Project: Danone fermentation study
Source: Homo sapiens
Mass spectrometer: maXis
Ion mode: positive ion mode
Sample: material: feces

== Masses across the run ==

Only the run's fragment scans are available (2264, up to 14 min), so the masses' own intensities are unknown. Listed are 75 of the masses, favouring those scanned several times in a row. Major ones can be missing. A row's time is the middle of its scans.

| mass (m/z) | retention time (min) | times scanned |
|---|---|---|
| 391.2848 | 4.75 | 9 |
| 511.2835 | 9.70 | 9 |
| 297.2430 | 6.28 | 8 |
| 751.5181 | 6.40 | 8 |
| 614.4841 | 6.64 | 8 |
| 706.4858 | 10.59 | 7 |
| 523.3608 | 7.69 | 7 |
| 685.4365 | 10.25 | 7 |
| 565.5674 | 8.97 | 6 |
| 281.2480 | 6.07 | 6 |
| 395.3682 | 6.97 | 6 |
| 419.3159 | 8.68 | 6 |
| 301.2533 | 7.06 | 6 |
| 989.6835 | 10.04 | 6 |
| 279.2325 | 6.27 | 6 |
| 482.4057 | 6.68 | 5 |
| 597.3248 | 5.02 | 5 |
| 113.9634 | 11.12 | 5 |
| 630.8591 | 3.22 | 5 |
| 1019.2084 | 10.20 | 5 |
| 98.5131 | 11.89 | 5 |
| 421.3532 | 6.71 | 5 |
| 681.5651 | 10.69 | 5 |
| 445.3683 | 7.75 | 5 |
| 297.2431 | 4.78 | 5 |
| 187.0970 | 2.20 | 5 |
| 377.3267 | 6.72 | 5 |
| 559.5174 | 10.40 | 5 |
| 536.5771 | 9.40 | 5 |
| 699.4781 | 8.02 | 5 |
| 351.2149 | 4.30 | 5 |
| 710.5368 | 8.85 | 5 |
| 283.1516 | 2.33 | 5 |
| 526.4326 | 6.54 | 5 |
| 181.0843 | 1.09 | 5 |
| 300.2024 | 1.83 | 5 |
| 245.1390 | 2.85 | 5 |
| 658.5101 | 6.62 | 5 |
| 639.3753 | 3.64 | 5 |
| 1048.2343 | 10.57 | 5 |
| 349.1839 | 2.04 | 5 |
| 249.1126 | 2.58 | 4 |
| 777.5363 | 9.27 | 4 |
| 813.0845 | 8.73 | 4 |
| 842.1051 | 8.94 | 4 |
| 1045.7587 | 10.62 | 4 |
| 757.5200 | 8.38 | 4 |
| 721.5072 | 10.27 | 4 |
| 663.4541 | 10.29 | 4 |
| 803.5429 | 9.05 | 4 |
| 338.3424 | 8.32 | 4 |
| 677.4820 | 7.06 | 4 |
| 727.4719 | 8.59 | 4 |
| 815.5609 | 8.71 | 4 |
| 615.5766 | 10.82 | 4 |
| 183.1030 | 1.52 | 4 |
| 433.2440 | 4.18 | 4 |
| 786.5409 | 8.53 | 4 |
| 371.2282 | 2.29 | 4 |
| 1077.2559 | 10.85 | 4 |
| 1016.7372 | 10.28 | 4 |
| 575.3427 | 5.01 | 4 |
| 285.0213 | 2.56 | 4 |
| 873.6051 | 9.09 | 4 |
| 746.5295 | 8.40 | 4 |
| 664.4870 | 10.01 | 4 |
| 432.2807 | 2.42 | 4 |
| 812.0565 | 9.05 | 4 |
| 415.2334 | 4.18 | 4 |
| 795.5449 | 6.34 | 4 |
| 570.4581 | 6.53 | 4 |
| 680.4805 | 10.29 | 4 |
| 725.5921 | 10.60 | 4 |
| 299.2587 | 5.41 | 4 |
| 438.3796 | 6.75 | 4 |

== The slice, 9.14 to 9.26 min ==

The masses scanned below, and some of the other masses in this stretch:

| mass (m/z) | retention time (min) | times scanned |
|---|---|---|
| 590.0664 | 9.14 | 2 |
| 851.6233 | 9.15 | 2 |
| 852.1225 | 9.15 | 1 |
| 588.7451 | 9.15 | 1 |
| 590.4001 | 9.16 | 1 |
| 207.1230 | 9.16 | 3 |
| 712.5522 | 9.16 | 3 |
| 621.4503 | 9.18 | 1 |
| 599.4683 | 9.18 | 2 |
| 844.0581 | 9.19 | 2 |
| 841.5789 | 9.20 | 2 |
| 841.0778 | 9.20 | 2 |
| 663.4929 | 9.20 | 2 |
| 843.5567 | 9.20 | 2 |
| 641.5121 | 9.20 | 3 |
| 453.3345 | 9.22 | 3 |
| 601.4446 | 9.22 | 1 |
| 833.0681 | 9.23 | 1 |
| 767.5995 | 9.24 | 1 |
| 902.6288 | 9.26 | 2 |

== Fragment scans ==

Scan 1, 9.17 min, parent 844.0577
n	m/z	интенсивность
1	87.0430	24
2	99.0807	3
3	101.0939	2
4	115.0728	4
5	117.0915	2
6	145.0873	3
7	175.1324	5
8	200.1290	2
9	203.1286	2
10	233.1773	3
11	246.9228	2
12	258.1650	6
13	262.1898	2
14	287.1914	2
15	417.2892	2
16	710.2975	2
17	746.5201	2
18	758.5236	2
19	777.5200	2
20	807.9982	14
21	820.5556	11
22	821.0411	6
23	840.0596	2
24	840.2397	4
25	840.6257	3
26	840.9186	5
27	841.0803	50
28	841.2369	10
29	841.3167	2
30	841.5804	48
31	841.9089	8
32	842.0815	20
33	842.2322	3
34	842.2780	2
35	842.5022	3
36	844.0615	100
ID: Low-mass fragments fit 99.0807 C6H11O+, 87.0430 C4H7O2+. Formula: undetermined. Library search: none.

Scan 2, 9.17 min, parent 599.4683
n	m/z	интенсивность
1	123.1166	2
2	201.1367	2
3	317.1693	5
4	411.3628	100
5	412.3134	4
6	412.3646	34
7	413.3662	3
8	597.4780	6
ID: Ion formula probably C38H63O5+. This scan alone may not settle the call. Estimated probability 0.71.
Peak formulas, by exact mass:
- 411.3628 = C29H47O+

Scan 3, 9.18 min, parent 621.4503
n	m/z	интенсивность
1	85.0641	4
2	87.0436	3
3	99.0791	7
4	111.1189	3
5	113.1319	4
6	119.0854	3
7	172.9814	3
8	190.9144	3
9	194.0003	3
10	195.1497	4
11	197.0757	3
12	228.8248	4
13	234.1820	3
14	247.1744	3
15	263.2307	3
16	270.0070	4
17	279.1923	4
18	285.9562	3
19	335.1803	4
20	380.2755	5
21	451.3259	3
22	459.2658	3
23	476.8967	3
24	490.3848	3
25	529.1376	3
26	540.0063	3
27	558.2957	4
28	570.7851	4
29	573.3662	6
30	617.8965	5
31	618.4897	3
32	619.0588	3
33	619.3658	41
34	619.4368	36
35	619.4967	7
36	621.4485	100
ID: Ion formula probably C38H62NaO5+. Another ion of the same compound would help confirm this.

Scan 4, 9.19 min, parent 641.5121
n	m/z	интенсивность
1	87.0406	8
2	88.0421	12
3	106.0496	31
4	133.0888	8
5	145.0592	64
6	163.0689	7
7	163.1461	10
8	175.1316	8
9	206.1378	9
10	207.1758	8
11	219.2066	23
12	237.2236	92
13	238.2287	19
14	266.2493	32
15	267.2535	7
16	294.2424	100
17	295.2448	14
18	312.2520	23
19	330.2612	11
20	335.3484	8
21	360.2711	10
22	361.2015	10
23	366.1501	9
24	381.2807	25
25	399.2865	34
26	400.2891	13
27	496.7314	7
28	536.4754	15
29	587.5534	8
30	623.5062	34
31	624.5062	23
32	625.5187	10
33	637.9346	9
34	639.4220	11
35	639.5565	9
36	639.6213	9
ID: Ion formula C36H69N2O7+; adduct and structure open. This scan alone may not settle the call.

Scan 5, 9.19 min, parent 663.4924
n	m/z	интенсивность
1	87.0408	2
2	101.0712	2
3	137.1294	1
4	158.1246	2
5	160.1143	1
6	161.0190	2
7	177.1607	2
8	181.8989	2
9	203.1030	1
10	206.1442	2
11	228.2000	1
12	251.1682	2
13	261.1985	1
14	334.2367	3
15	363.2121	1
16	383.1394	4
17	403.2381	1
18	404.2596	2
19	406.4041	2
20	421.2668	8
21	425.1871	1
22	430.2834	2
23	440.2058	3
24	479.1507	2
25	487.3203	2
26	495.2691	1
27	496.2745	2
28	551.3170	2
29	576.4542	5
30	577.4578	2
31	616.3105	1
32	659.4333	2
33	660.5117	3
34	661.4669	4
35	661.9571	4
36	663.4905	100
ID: Ion formula probably C36H68N2NaO7+. This scan alone may not settle the call.

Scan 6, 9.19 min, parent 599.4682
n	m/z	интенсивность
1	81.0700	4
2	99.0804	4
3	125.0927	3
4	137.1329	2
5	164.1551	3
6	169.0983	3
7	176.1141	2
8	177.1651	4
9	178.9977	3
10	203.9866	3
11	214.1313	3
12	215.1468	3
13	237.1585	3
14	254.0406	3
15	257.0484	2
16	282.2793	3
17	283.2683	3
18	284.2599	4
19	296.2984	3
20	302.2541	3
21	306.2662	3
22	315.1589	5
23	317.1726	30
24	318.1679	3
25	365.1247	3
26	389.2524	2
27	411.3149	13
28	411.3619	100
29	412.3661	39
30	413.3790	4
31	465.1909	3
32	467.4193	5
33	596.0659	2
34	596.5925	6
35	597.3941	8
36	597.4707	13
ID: Ion formula probably C38H63O5+. Estimated probability 0.52.
Structure candidates for C38H62O5 [M+H]+, most likely first:
- C=C(C)C1CCC2(C(=O)OCCCCCC(=O)OCC)CCC3(C)C(CCC4C5(C)CCC(O)C(C)(C)C5CCC43C)C12: 0.17
- CC1(C(=O)OCCCCCCCCO)CCC2(C)CCC3(C)C(=CC(=O)C4C5(C)CCC(O)C(C)(C)C5CCC43C)C2C1: 0.04
- none of these: 0.79
Peak formulas, by exact mass:
- 81.0700 = C6H9+
- 315.1589 = C19H23O4+
- 317.1726 = C19H25O4+
- 411.3619 = C29H47O+
- 413.3790 = C29H49O+

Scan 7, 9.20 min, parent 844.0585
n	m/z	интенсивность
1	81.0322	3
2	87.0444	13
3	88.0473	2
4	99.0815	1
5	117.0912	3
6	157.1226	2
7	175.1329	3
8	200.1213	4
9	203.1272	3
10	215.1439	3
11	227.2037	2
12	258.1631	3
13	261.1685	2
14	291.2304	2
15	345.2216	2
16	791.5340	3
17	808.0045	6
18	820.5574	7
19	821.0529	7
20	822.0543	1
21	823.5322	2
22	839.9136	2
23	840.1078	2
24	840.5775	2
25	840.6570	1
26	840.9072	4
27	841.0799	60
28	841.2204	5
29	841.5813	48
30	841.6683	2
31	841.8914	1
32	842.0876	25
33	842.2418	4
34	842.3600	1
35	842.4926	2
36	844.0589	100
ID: Low-mass fragments fit 117.0912 C6H13O2+, 87.0444 C4H7O2+. Formula: undetermined. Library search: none.

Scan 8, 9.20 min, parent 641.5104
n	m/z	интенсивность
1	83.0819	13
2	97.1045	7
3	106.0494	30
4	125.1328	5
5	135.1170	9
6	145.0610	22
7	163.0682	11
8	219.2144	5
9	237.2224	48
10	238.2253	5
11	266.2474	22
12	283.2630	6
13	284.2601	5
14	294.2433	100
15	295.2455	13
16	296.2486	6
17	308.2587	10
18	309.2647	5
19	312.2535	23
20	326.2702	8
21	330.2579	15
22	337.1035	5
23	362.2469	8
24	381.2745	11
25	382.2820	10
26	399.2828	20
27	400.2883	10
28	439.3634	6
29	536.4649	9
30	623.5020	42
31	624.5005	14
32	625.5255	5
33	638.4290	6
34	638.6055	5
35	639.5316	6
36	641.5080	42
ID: Ion C36H69N2O7+, likely [M+H]+ of C36H68N2O7; structure open. Estimated probability 0.97.
Structure candidates for C36H68N2O7 [M+H]+, most likely first:
- Topostin D (D640), CCCCCCCCCCCCCC(CC(=O)NCC(=O)NC(CO)C(=O)O)OC(=O)CCCCCCCCCCCC(C)C: 0.14
- CC(C)CCCCCCCCCCCC(=O)OC(CCCCCCCCCCC(C)C)CC(=O)NCC(=O)NC(CO)C(=O)O: 0.14
- NAGlySer 15:0/16:0, CCCCCCCCCCCCCCC(=O)OC(CCCCCCCC)CCCCCCC(=O)NCC(=O)NC(CO)C(=O)O: 0.04
- none of these: 0.68
Peak formulas, by exact mass:
- 106.0494 = C3H8NO3+
- 125.1328 = C9H17+
- 135.1170 = C10H15+
- 145.0610 = C5H9N2O3+
- 237.2224 = C16H29O+
- 266.2474 = C17H32NO+
- 283.2630 = C18H35O2+
- 294.2433 = C18H32NO2+
- 308.2587 = C19H34NO2+
- 312.2535 = C18H34NO3+
- 326.2702 = C19H36NO3+
- 381.2745 = C21H37N2O4+
- 399.2828 = C21H39N2O5+
- 536.4649 = C33H62NO4+
- 623.5020 = C36H67N2O6+ loss of H2O
- 641.5080 = C36H69N2O7+ precursor

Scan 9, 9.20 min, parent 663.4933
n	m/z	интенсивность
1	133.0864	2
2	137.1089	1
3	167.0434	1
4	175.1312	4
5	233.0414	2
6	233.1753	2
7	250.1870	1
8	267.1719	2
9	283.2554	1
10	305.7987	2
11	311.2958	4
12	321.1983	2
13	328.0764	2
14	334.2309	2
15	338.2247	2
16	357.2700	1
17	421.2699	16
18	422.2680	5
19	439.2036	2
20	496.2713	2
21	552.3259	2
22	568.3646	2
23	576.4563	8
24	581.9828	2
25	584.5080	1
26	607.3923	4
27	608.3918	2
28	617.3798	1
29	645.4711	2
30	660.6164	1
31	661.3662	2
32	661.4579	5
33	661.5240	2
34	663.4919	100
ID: Comes out with scan 8, and the two masses fit one molecule, C36H68N2O7, as [M+H]+ there and [M+Na]+ here. So this ion is probably C36H68N2NaO7+.

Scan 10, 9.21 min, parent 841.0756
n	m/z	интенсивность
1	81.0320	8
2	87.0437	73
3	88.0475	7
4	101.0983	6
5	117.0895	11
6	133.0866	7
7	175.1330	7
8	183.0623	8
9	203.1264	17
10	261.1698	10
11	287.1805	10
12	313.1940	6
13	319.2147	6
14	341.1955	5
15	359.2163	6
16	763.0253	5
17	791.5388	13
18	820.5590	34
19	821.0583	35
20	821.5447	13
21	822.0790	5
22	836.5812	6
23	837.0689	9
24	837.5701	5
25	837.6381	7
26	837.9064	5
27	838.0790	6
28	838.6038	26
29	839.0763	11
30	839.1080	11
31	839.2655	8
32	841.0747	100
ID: Low-mass fragments fit 133.0866 C6H13O3+, 87.0437 C4H7O2+. Formula: undetermined. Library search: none.

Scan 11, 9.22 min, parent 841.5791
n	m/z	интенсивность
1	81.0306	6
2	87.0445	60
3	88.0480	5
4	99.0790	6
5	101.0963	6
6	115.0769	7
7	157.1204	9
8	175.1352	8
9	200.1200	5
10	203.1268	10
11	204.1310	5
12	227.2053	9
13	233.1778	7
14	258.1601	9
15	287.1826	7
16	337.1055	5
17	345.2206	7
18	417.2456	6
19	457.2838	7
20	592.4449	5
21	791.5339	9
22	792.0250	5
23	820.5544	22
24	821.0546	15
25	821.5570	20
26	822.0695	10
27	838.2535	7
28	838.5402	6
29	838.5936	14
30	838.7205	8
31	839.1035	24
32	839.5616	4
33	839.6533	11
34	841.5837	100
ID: Low-mass fragments fit 101.0963 C6H13O+, 87.0445 C4H7O2+. Formula: undetermined. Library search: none.

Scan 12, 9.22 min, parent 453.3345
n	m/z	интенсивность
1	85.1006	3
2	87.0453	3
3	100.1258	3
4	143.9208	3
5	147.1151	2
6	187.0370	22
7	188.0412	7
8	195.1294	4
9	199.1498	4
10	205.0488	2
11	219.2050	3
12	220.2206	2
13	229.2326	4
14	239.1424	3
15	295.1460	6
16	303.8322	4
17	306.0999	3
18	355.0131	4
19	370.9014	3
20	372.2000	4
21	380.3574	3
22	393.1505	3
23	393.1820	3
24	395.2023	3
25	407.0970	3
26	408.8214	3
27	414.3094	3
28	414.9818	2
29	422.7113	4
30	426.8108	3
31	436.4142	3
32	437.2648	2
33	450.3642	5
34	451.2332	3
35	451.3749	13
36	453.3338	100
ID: Ion formula probably C30H45O3+. This scan alone may not settle the call.

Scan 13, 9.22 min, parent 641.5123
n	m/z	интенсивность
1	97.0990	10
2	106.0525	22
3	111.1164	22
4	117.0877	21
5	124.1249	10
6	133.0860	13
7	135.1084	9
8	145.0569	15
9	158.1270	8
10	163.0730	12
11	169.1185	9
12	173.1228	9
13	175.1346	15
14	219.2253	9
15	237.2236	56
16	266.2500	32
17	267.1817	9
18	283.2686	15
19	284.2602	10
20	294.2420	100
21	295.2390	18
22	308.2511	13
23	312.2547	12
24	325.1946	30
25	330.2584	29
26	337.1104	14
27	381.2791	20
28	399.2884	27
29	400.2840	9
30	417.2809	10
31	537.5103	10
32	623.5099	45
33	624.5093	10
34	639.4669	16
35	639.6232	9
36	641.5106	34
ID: Ion C36H69N2O7+, likely [M+H]+ of C36H68N2O7; structure open.

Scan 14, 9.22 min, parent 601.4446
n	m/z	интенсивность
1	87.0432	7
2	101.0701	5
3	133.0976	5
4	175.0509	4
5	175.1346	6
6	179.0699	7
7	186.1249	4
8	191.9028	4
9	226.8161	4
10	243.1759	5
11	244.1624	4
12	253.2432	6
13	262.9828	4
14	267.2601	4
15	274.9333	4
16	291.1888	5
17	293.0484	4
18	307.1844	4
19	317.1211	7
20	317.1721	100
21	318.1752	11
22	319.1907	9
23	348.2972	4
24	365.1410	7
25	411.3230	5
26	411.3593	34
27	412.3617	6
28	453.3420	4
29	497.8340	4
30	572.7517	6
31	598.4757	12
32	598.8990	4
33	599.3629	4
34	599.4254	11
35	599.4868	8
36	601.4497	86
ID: Ion formula probably C37H61O6+. This scan alone may not settle the call.

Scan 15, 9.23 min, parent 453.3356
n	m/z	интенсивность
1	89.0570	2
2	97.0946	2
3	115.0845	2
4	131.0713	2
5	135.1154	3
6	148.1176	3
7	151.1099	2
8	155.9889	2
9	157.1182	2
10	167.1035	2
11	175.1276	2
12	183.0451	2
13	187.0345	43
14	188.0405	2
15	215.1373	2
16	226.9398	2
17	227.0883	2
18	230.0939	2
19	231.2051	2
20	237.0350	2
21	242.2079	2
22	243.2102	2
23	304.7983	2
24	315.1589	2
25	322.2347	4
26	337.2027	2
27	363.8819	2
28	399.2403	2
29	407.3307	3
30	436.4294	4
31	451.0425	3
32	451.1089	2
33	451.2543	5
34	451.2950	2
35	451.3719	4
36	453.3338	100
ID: Ion formula probably C30H45O3+.

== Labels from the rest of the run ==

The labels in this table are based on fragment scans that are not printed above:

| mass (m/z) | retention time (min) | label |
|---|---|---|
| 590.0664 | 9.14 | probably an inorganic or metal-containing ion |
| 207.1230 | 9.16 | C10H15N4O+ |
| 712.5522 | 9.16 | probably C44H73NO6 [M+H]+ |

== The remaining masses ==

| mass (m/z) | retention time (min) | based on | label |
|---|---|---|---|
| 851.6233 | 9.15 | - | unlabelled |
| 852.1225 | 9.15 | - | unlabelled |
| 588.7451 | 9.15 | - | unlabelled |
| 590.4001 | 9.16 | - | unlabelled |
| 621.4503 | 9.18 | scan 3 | tentatively C38H62NaO5+ |
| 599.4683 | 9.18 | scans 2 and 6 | tentatively C38H63O5+ |
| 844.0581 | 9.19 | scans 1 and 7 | unlabelled |
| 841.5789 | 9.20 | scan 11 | unlabelled |
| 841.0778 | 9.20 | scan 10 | unlabelled |
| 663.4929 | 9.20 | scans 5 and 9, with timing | probably [M+Na]+ of the molecule that gives 641.5121 (C36H68N2O7) |
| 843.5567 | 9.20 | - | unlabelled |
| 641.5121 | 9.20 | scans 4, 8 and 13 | probably C36H68N2O7 [M+H]+ |
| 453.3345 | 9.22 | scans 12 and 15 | tentatively C30H45O3+ |
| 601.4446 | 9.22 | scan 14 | tentatively C37H61O6+ |
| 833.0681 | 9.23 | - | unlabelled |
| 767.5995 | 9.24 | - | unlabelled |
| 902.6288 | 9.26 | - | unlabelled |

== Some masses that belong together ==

- At 9.20 min, 2 masses probably come from one molecule, C36H68N2O7: 641.5121 [M+H]+ and 663.4929 [M+Na]+.